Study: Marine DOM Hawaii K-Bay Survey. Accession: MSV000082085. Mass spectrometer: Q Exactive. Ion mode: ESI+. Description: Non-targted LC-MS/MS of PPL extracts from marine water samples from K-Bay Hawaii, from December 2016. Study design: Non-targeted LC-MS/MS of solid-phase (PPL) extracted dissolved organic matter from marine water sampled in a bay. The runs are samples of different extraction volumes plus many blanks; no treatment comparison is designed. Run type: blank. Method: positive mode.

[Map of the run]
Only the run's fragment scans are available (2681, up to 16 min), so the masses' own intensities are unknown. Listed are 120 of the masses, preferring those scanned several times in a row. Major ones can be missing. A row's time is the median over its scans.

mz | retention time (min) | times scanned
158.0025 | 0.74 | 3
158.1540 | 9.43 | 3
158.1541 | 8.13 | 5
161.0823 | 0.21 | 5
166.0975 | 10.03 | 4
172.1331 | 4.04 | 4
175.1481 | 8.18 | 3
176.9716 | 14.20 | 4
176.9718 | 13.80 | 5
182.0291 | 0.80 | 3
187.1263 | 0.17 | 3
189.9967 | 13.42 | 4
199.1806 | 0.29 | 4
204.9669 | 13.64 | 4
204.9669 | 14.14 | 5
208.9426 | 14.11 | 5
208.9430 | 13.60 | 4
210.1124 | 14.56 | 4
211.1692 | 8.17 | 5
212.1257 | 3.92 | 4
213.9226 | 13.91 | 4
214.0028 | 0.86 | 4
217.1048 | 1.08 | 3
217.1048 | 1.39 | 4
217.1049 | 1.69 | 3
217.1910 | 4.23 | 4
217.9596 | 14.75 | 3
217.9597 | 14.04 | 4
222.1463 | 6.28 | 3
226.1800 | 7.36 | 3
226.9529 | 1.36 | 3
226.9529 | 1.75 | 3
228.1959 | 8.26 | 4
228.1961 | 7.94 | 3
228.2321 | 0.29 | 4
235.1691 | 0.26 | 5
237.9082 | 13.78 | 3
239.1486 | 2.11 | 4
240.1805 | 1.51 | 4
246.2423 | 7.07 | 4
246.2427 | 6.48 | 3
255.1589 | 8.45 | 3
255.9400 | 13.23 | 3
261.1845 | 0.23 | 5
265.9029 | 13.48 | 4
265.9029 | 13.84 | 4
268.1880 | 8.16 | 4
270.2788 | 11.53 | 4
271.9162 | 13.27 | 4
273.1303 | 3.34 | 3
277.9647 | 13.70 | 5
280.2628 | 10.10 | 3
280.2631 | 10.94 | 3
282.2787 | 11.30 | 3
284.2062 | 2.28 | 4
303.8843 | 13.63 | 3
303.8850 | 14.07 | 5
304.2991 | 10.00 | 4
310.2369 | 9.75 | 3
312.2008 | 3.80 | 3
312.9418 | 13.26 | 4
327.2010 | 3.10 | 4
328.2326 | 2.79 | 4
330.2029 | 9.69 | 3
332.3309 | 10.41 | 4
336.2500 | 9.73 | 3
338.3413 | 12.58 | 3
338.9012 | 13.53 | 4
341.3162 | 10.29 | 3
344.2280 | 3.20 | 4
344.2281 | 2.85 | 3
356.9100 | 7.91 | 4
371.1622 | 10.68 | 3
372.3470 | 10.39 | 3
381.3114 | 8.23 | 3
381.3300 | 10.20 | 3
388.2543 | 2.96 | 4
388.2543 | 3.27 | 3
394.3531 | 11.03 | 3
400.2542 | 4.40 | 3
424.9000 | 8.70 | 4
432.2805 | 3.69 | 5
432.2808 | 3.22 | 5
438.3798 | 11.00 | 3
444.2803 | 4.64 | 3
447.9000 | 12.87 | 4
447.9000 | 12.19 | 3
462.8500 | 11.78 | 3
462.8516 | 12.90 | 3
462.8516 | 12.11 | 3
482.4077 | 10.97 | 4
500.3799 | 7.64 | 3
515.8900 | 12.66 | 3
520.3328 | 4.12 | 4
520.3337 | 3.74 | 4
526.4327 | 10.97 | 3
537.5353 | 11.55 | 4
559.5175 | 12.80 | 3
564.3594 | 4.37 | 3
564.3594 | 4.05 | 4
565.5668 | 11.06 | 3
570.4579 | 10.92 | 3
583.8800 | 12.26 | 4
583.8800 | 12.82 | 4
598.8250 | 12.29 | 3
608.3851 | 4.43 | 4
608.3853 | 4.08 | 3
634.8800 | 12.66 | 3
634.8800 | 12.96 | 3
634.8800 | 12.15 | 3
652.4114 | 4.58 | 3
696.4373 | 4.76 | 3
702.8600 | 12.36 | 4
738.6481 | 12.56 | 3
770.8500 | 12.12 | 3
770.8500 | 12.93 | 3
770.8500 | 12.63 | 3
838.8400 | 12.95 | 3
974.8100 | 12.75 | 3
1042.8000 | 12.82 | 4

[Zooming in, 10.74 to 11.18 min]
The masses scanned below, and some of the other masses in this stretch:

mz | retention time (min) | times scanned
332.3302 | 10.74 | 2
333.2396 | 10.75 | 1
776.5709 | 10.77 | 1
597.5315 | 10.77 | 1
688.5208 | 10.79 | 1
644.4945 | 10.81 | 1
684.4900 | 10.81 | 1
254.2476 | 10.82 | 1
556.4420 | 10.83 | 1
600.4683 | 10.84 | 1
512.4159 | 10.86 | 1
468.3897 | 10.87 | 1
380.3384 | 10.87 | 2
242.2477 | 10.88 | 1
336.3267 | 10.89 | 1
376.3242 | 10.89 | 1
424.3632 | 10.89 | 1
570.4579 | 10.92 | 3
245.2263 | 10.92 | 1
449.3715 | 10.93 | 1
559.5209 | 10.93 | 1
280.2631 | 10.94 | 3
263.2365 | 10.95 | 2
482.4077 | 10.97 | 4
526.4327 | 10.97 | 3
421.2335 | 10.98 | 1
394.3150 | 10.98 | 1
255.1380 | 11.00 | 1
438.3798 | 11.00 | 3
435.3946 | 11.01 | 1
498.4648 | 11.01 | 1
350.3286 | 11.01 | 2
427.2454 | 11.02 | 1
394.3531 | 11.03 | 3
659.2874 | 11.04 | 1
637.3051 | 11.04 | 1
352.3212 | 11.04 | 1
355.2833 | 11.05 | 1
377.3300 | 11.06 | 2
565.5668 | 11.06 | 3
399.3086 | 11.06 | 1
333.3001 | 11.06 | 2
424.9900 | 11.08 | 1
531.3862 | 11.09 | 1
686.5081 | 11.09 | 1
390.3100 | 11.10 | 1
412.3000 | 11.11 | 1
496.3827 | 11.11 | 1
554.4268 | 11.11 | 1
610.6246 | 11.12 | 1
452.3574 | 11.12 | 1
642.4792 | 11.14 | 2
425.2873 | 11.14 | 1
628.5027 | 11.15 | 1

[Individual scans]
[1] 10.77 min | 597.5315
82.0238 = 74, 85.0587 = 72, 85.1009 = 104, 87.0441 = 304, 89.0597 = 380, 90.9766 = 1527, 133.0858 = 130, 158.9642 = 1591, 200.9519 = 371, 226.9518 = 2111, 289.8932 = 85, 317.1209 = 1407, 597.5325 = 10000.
Likely inorganic or metal-containing ion. Estimated probability 0.80.

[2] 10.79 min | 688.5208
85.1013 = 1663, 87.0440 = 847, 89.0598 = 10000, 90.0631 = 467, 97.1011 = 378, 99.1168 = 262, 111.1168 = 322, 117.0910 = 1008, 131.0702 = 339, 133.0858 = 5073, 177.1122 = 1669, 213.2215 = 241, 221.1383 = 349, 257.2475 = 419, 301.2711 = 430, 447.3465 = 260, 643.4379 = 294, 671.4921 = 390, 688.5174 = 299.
Level 3: related to the [M+NH4]+ ion of Polidocanol, CCCCCCCCCCCCOCCOCCOCCOCCOCCOCCOCCOCCOCCO, with +C4H8O2 (+88.0524 Da). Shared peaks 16, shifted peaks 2. Likely C34H70O12, observed as [M+NH4]+. The link is tentative.
Assigned peaks: 85.1013 = C6H13+ | 87.0440 = C4H7O2+ | 89.0598 = C4H9O2+ | 97.1011 = C7H13+ | 99.1168 = C7H15+ | 111.1168 = C8H15+ | 117.0910 = C6H13O2+ | 131.0702 = C6H11O3+ | 133.0858 = C6H13O3+ | 177.1122 = C8H17O4+ | 213.2215 = C14H29O+ | 221.1383 = C10H21O5+ | 257.2475 = C16H33O2+ | 671.4921 = C34H71O12+ (loss of NH3) | 688.5174 = C34H74NO12+ (precursor)

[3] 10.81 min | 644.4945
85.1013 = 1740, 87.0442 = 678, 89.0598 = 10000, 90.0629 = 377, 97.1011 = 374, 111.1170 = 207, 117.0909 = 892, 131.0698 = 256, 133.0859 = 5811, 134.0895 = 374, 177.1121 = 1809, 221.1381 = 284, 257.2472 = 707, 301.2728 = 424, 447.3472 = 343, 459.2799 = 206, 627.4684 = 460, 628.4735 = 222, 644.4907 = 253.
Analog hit: Polidocanol | CCCCCCCCCCCCOCCOCCOCCOCCOCCOCCOCCOCCOCCO | [M+NH4]+ | delta +44.0262 | +C2H4O. (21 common, 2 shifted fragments) That gives C32H66O11 ([M+NH4]+). Treat the relationship as a lead only.
Assigned peaks: 85.1013 = C6H13+ | 87.0442 = C4H7O2+ | 89.0598 = C4H9O2+ | 97.1011 = C7H13+ | 111.1170 = C8H15+ | 117.0909 = C6H13O2+ | 131.0698 = C6H11O3+ | 133.0859 = C6H13O3+ | 177.1121 = C8H17O4+ | 221.1381 = C10H21O5+ | 257.2472 = C16H33O2+ | 301.2728 = C18H37O3+ | 459.2799 = C20H43O11+ | 627.4684 = C32H67O11+ (loss of NH3) | 644.4907 = C32H70NO11+ (precursor)

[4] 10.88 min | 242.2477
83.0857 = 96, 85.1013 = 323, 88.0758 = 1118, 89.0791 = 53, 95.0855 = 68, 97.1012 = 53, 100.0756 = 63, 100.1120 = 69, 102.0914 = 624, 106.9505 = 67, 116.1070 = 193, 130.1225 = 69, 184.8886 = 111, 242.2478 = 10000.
C15H32NO+; most likely C15H31NO as [M+H]+. No structure assigned. Estimated probability 0.98. Likely class: Fatty Acyls.
Possible structures for C15H31NO [M+H]+ (probability): 45% Pentadecanamide, CCCCCCCCCCCCCCC(N)=O | 55% other
Assigned peaks: 83.0857 = C6H11+ | 85.1013 = C6H13+ | 88.0758 = C4H10NO+ | 95.0855 = C7H11+ | 97.1012 = C7H13+ | 100.0756 = C5H10NO+ | 100.1120 = C6H14N+ | 102.0914 = C5H12NO+ | 116.1070 = C6H14NO+ | 130.1225 = C7H16NO+ | 242.2478 = C15H32NO+ (precursor)

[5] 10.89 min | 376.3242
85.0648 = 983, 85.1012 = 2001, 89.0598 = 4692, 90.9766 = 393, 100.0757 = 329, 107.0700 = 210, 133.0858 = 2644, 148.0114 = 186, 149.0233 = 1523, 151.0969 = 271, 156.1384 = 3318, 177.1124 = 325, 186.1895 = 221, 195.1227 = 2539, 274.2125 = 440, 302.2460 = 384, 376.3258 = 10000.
Fragments with one fitting formula: 156.1384 C9H18NO+, 133.0858 C6H13O3+, 100.0757 C5H10NO+, 89.0598 C4H9O2+, 85.1012 C6H13+, 85.0648 C5H9O+. Often a marker: 133.0858 (polyethylene glycol unit), 89.0598 (polyethylene glycol unit); isomers are possible.

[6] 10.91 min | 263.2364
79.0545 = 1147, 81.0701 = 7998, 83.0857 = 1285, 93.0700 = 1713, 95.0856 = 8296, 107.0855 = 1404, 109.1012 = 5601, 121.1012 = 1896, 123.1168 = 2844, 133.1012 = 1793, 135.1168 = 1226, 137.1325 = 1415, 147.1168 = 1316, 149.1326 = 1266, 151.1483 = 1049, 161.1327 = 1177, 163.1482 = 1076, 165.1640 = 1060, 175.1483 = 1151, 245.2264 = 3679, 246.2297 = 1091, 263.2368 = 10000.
Composition C18H31O+; not identified further. Estimated probability 1.00.
Assigned peaks: 79.0545 = C6H7+ | 81.0701 = C6H9+ | 83.0857 = C6H11+ | 93.0700 = C7H9+ | 95.0856 = C7H11+ | 107.0855 = C8H11+ | 109.1012 = C8H13+ | 121.1012 = C9H13+ | 123.1168 = C9H15+ | 133.1012 = C10H13+ | 135.1168 = C10H15+ | 137.1325 = C10H17+ | 147.1168 = C11H15+ | 149.1326 = C11H17+ | 151.1483 = C11H19+ | 161.1327 = C12H17+ | 163.1482 = C12H19+ | 165.1640 = C12H21+ (loss of C6H10O) | 175.1483 = C13H19+ (loss of C5H12O) | 245.2264 = C18H29+ (loss of H2O) | 263.2368 = C18H31O+ (precursor)

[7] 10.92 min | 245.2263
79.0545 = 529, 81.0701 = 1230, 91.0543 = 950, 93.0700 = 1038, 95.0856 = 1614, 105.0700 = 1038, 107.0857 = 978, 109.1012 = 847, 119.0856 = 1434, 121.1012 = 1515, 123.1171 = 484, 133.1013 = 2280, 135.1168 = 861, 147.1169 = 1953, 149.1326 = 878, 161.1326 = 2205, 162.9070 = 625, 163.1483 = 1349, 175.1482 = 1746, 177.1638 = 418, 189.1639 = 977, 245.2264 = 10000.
Composition C18H29+; not identified further. Estimated probability 1.00.
Assigned peaks: 79.0545 = C6H7+ | 81.0701 = C6H9+ | 91.0543 = C7H7+ | 93.0700 = C7H9+ | 95.0856 = C7H11+ | 105.0700 = C8H9+ | 107.0857 = C8H11+ | 109.1012 = C8H13+ | 119.0856 = C9H11+ | 121.1012 = C9H13+ | 123.1171 = C9H15+ | 133.1013 = C10H13+ | 135.1168 = C10H15+ | 147.1169 = C11H15+ (loss of C7H14) | 149.1326 = C11H17+ (loss of C7H12) | 161.1326 = C12H17+ (loss of C6H12) | 163.1483 = C12H19+ (loss of C6H10) | 175.1482 = C13H19+ (loss of C5H10) | 177.1638 = C13H21+ (loss of C5H8) | 189.1639 = C14H21+ (loss of C4H8) | 245.2264 = C18H29+ (precursor)

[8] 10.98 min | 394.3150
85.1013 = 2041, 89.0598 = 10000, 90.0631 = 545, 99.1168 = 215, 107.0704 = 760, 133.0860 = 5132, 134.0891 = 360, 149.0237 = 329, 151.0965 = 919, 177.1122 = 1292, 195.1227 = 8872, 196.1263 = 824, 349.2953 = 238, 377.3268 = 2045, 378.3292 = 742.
C20H44NO6+; most likely C20H40O6 as [M+NH4]+. No structure assigned. Estimated probability 0.92.
Possible structures for C20H40O6 [M+NH4]+ (probability): 11% CCCCCCCCCCCOCCOCCOCCOCCOC=O (in silico) | 3% CCCCCCCCC=COCCOCCOCCOCCOCCO (in silico) | 86% other
Assigned peaks: 85.1013 = C6H13+ | 89.0598 = C4H9O2+ | 107.0704 = C4H11O3+ | 133.0860 = C6H13O3+ | 151.0965 = C6H15O4+ | 177.1122 = C8H17O4+ | 195.1227 = C8H19O5+

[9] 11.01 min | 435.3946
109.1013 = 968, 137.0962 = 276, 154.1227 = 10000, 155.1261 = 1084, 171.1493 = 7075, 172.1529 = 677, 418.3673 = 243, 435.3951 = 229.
Composition C27H51N2O2+; not identified further. Estimated probability 1.00.
Assigned peaks: 109.1013 = C8H13+ | 154.1227 = C9H16NO+ | 171.1493 = C9H19N2O+ | 435.3951 = C27H51N2O2+ (precursor)

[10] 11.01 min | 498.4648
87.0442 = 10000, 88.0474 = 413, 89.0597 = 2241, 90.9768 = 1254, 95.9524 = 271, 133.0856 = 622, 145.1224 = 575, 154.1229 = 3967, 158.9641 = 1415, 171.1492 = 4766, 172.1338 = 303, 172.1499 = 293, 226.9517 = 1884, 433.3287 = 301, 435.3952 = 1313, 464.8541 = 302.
Fragments with one fitting formula: 171.1492 C9H19N2O+, 154.1229 C9H16NO+, 145.1224 C8H17O2+, 89.0597 C4H9O2+, 87.0442 C4H7O2+. Often a marker: 89.0597 (polyethylene glycol unit); isomers are possible.

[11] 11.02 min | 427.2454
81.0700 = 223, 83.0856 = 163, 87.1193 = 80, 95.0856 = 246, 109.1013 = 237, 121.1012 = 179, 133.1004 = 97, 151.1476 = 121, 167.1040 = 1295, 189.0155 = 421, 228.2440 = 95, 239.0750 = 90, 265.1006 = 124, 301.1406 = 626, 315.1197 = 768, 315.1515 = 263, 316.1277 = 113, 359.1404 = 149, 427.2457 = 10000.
C24H36NaO5+; most likely C24H36O5 as [M+Na]+. No structure assigned. Estimated probability 0.93. Likely class: Benzene and substituted derivatives.
Possible structures for C24H36O5 [M+Na]+ (probability): 8% CCCCC(CC)COC(=O)c1ccccc1C(=O)OCC(CC)CCC(C)=O (in silico) | 5% 2-O-octanoyl 1-O-octyl benzene-1,2-dicarboxylate, CCCCCCCCOC(=O)c1ccccc1C(=O)OC(=O)CCCCCCC | 87% other
Assigned peaks: 81.0700 = C6H9+ | 83.0856 = C6H11+ | 95.0856 = C7H11+ | 109.1013 = C8H13+ | 121.1012 = C9H13+ | 133.1004 = C10H13+ | 151.1476 = C11H19+ | 167.1040 = C8H16NaO2+ | 189.0155 = C8H6NaO4+ | 301.1406 = C16H22NaO4+ | 315.1197 = C16H20NaO5+ | 427.2457 = C24H36NaO5+ (precursor)

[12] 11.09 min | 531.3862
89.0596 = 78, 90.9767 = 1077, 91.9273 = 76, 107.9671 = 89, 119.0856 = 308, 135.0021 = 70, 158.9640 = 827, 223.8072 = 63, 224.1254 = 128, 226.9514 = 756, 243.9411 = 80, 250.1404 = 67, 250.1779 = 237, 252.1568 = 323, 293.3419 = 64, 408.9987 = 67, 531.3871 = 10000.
Composition C27H56NaO8+; not identified further. This ion alone may not settle the call.

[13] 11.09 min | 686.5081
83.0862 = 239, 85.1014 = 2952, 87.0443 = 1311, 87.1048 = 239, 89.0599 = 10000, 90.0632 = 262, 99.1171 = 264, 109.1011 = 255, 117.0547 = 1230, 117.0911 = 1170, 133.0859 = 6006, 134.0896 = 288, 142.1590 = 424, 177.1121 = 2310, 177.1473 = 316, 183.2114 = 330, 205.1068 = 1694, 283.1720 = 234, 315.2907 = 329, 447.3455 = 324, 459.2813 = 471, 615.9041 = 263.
Tentative composition C34H72NO12+. Estimated probability 0.58.
Assigned peaks: 85.1014 = C6H13+ | 87.0443 = C4H7O2+ | 89.0599 = C4H9O2+ | 117.0547 = C5H9O3+ | 117.0911 = C6H13O2+ | 133.0859 = C6H13O3+ | 177.1121 = C8H17O4+ | 205.1068 = C9H17O5+ | 459.2813 = C20H43O11+

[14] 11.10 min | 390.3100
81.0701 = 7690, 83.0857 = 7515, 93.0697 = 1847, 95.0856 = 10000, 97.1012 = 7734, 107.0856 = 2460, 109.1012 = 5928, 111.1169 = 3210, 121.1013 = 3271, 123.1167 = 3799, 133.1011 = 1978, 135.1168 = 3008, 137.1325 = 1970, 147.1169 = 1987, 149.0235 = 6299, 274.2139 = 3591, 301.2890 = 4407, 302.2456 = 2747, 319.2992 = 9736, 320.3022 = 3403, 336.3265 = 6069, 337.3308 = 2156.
Fragments with one fitting formula: 147.1169 C11H15+, 137.1325 C10H17+, 135.1168 C10H15+, 133.1011 C10H13+, 123.1167 C9H15+, 121.1013 C9H13+, 111.1169 C8H15+, 109.1012 C8H13+, 107.0856 C8H11+, 97.1012 C7H13+, 95.0856 C7H11+, 93.0697 C7H9+, 83.0857 C6H11+, 81.0701 C6H9+.

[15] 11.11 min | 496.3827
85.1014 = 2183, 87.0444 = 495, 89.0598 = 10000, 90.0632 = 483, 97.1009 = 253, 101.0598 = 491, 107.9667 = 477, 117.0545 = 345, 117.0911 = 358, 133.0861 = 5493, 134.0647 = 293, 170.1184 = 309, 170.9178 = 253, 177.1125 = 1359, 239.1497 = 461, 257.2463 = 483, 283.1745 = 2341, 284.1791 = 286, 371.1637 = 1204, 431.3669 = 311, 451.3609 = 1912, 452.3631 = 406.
C25H54NO8+; most likely C25H50O8 as [M+NH4]+. No structure assigned. Estimated probability 0.74. Likely class: Carboxylic acids and derivatives.
Possible structures for C25H50O8 [M+NH4]+ (probability): 16% CCCCCCCCCCCCOCCOCCOCCOCCOCCOCCOC=O (in silico) | 84% other
Assigned peaks: 85.1014 = C6H13+ | 87.0444 = C4H7O2+ | 89.0598 = C4H9O2+ | 101.0598 = C5H9O2+ | 133.0861 = C6H13O3+ | 177.1125 = C8H17O4+ | 239.1497 = C10H23O6+ | 283.1745 = C12H27O7+

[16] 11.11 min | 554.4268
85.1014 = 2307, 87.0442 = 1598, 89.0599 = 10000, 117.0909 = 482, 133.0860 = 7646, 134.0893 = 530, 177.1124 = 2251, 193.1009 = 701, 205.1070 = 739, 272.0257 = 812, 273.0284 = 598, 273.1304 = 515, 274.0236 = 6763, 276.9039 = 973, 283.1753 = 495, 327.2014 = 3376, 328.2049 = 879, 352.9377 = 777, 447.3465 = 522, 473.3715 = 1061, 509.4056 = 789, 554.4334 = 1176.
C28H60NO9+; most likely C28H56O9 as [M+NH4]+. No structure assigned. Estimated probability 0.90. Likely class: Carboxylic acids and derivatives.
Possible structures for C28H56O9 [M+NH4]+ (probability): 14% CCCCCCCCCCCCCOCCOCCOCCOCCOCCOCCOCCOC=O (in silico) | 86% other
Assigned peaks: 85.1014 = C6H13+ | 87.0442 = C4H7O2+ | 89.0599 = C4H9O2+ | 117.0909 = C6H13O2+ | 133.0860 = C6H13O3+ | 177.1124 = C8H17O4+ | 193.1009 = C15H13+ | 205.1070 = C9H17O5+ | 283.1753 = C12H27O7+ | 327.2014 = C14H31O8+ | 509.4056 = C27H57O8+ (loss of CH3NO)

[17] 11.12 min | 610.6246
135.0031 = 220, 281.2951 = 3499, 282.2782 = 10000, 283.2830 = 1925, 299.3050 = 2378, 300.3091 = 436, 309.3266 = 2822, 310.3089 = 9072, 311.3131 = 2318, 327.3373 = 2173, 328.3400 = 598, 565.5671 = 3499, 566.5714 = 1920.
Tentative composition C38H80N3O2+. This ion alone may not settle the call. Estimated probability 0.77.
Assigned peaks: 281.2951 = C18H37N2+ | 282.2782 = C18H36NO+ | 299.3050 = C18H39N2O+ | 309.3266 = C20H41N2+ | 327.3373 = C20H43N2O+ | 565.5671 = C36H73N2O2+ (loss of C2H7N)

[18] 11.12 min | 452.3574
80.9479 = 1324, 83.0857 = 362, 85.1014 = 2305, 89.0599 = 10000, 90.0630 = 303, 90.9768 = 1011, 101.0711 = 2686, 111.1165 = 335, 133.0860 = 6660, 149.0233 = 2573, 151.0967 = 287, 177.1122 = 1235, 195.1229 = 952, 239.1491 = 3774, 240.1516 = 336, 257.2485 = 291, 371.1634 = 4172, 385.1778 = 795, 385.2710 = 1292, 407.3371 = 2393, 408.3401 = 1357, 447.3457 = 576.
C23H50NO7+; most likely C23H46O7 as [M+NH4]+. No structure assigned. Estimated probability 0.89. Likely class: Carboxylic acids and derivatives.
Possible structures for C23H46O7 [M+NH4]+ (probability): 8% C=CCCCCCCCCCOCCOCCOCCOCCOCCOCCO | 8% CCCCCCCCCCCCOCCOCCOCCOCCOCCOC=O (in silico) | 84% other
Assigned peaks: 85.1014 = C6H13+ | 89.0599 = C4H9O2+ | 133.0860 = C6H13O3+ | 177.1122 = C8H17O4+ | 195.1229 = C8H19O5+ | 239.1491 = C10H23O6+ | 407.3371 = C22H47O6+ (loss of CH3NO)

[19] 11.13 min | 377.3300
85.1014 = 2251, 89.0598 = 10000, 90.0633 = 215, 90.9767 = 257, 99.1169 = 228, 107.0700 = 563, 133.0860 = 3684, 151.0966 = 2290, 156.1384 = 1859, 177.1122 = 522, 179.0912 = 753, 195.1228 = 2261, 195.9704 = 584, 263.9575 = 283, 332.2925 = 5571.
Fragments with one fitting formula: 156.1384 C9H18NO+, 151.0966 C6H15O4+, 133.0860 C6H13O3+, 107.0700 C4H11O3+, 89.0598 C4H9O2+, 85.1014 C6H13+. Often a marker: 133.0860 (polyethylene glycol unit), 89.0598 (polyethylene glycol unit); isomers are possible.

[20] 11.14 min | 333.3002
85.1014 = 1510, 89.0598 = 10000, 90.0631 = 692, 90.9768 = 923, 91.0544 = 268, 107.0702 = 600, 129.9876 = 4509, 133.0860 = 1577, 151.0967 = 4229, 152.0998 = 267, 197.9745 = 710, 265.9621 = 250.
Tentatively 2-[2-(2-tridecoxyethoxy)ethoxy]ethanol, CCCCCCCCCCCCCOCCOCCOCCO or a related isomer (C19H40O4, [M+H]+). Estimated probability 0.66. Likely class: Organooxygen compounds.
Assigned peaks: 85.1014 = C6H13+ | 107.0702 = C4H11O3+ | 151.0967 = C6H15O4+

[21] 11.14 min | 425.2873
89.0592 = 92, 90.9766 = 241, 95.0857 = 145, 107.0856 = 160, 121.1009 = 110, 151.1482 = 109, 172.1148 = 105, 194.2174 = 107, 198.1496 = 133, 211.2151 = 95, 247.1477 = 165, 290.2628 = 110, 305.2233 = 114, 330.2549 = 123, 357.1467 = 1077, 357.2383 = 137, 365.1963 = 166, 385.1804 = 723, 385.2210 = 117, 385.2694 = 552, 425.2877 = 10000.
Tentative composition C22H42NaO6+. This ion alone may not settle the call.

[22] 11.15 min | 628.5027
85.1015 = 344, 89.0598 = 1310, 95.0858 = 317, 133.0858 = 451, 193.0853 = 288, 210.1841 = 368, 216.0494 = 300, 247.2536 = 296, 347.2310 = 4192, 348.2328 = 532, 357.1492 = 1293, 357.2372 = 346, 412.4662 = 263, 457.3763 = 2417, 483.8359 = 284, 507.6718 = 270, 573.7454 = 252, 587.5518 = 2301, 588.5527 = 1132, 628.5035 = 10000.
Fragments with one fitting formula: 133.0858 C6H13O3+, 95.0858 C7H11+, 89.0598 C4H9O2+, 85.1015 C6H13+. Often a marker: 89.0598 (polyethylene glycol unit); isomers are possible.

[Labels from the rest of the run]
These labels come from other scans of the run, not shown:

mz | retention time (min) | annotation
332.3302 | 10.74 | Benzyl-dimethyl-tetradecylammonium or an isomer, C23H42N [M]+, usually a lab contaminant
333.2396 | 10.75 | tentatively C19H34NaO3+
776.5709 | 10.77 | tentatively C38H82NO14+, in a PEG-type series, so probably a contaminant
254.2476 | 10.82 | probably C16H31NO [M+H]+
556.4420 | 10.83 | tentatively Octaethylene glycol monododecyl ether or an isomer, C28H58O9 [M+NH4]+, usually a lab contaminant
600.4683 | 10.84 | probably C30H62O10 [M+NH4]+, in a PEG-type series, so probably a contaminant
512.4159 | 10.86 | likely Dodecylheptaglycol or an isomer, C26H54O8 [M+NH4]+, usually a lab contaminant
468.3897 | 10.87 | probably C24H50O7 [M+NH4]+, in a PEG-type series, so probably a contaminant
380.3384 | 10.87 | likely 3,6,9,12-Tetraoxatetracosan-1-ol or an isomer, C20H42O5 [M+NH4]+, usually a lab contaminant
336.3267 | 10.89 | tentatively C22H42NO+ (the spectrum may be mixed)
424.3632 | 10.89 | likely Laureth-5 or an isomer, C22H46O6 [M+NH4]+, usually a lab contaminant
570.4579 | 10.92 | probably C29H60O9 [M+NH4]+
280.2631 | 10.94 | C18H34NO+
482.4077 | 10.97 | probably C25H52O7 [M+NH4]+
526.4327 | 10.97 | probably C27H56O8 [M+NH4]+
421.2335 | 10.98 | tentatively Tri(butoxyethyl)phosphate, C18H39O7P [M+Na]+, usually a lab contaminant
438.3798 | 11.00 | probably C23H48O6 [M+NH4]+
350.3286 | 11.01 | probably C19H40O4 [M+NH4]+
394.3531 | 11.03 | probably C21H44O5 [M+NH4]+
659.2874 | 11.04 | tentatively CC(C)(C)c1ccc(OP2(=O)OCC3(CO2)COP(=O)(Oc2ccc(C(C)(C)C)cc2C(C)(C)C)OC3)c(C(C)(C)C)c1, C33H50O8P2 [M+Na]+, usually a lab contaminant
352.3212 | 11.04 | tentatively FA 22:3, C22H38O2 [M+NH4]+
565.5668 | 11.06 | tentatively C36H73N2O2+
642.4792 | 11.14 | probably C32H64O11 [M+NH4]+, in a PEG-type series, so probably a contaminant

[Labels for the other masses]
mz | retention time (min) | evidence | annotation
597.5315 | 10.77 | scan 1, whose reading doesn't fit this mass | not assigned
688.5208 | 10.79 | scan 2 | probably C34H70O12 [M+NH4]+, in a PEG-type series, so probably a contaminant
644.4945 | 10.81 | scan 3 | probably C32H66O11 [M+NH4]+, in a PEG-type series, so probably a contaminant
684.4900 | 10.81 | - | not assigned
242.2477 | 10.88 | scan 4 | probably C15H31NO [M+H]+
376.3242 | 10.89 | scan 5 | not assigned
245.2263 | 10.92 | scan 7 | C18H29+
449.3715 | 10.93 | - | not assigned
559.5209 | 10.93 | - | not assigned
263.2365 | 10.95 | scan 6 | C18H31O+
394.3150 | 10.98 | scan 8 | probably C20H40O6 [M+NH4]+
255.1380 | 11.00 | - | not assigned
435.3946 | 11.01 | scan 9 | C27H51N2O2+
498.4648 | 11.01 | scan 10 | not assigned
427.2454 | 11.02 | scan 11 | probably C24H36O5 [M+Na]+
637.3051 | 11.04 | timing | probably [M+H]+ of the molecule that gives 659.2874 (C33H50O8P2), usually a lab contaminant
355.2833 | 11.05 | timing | probably [M+Na]+ of the molecule that gives 333.3001 (tentatively 2-[2-(2-tridecoxyethoxy)ethoxy]ethanol or an isomer), usually a lab contaminant
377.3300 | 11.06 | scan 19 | not assigned
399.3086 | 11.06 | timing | probably [M+Na]+ of the molecule that gives 394.3531 (C21H44O5)
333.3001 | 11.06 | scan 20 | tentatively 2-[2-(2-tridecoxyethoxy)ethoxy]ethanol or an isomer, C19H40O4 [M+H]+, usually a lab contaminant
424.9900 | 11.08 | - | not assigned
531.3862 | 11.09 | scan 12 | probably C27H56NaO8+
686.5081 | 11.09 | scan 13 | tentatively C34H72NO12+
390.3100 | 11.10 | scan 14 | not assigned
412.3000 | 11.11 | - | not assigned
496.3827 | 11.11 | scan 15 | probably C25H50O8 [M+NH4]+
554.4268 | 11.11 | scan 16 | probably C28H56O9 [M+NH4]+, in a PEG-type series, so probably a contaminant
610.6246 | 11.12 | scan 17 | tentatively C38H80N3O2+
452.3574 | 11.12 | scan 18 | probably C23H46O7 [M+NH4]+
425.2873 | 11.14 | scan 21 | tentatively C22H42NaO6+
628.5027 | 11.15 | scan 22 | not assigned

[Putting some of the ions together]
- At 11.03 min, 2 masses probably come from one molecule, C21H44O5: 394.3531 [M+NH4]+ and 399.3086 [M+Na]+.
- At 11.04 min, 2 masses probably come from one molecule, tentatively CC(C)(C)c1ccc(OP2(=O)OCC3(CO2)COP(=O)(Oc2ccc(C(C)(C)C)cc2C(C)(C)C)OC3)c(C(C)(C)C)c1 (C33H50O8P2), usually a lab contaminant: 659.2874 [M+Na]+ and 637.3051 [M+H]+.
- At 11.06 min, 2 masses probably come from one molecule, tentatively 2-[2-(2-tridecoxyethoxy)ethoxy]ethanol or an isomer (C19H40O4), usually a lab contaminant: 333.3001 [M+H]+ and 355.2833 [M+Na]+.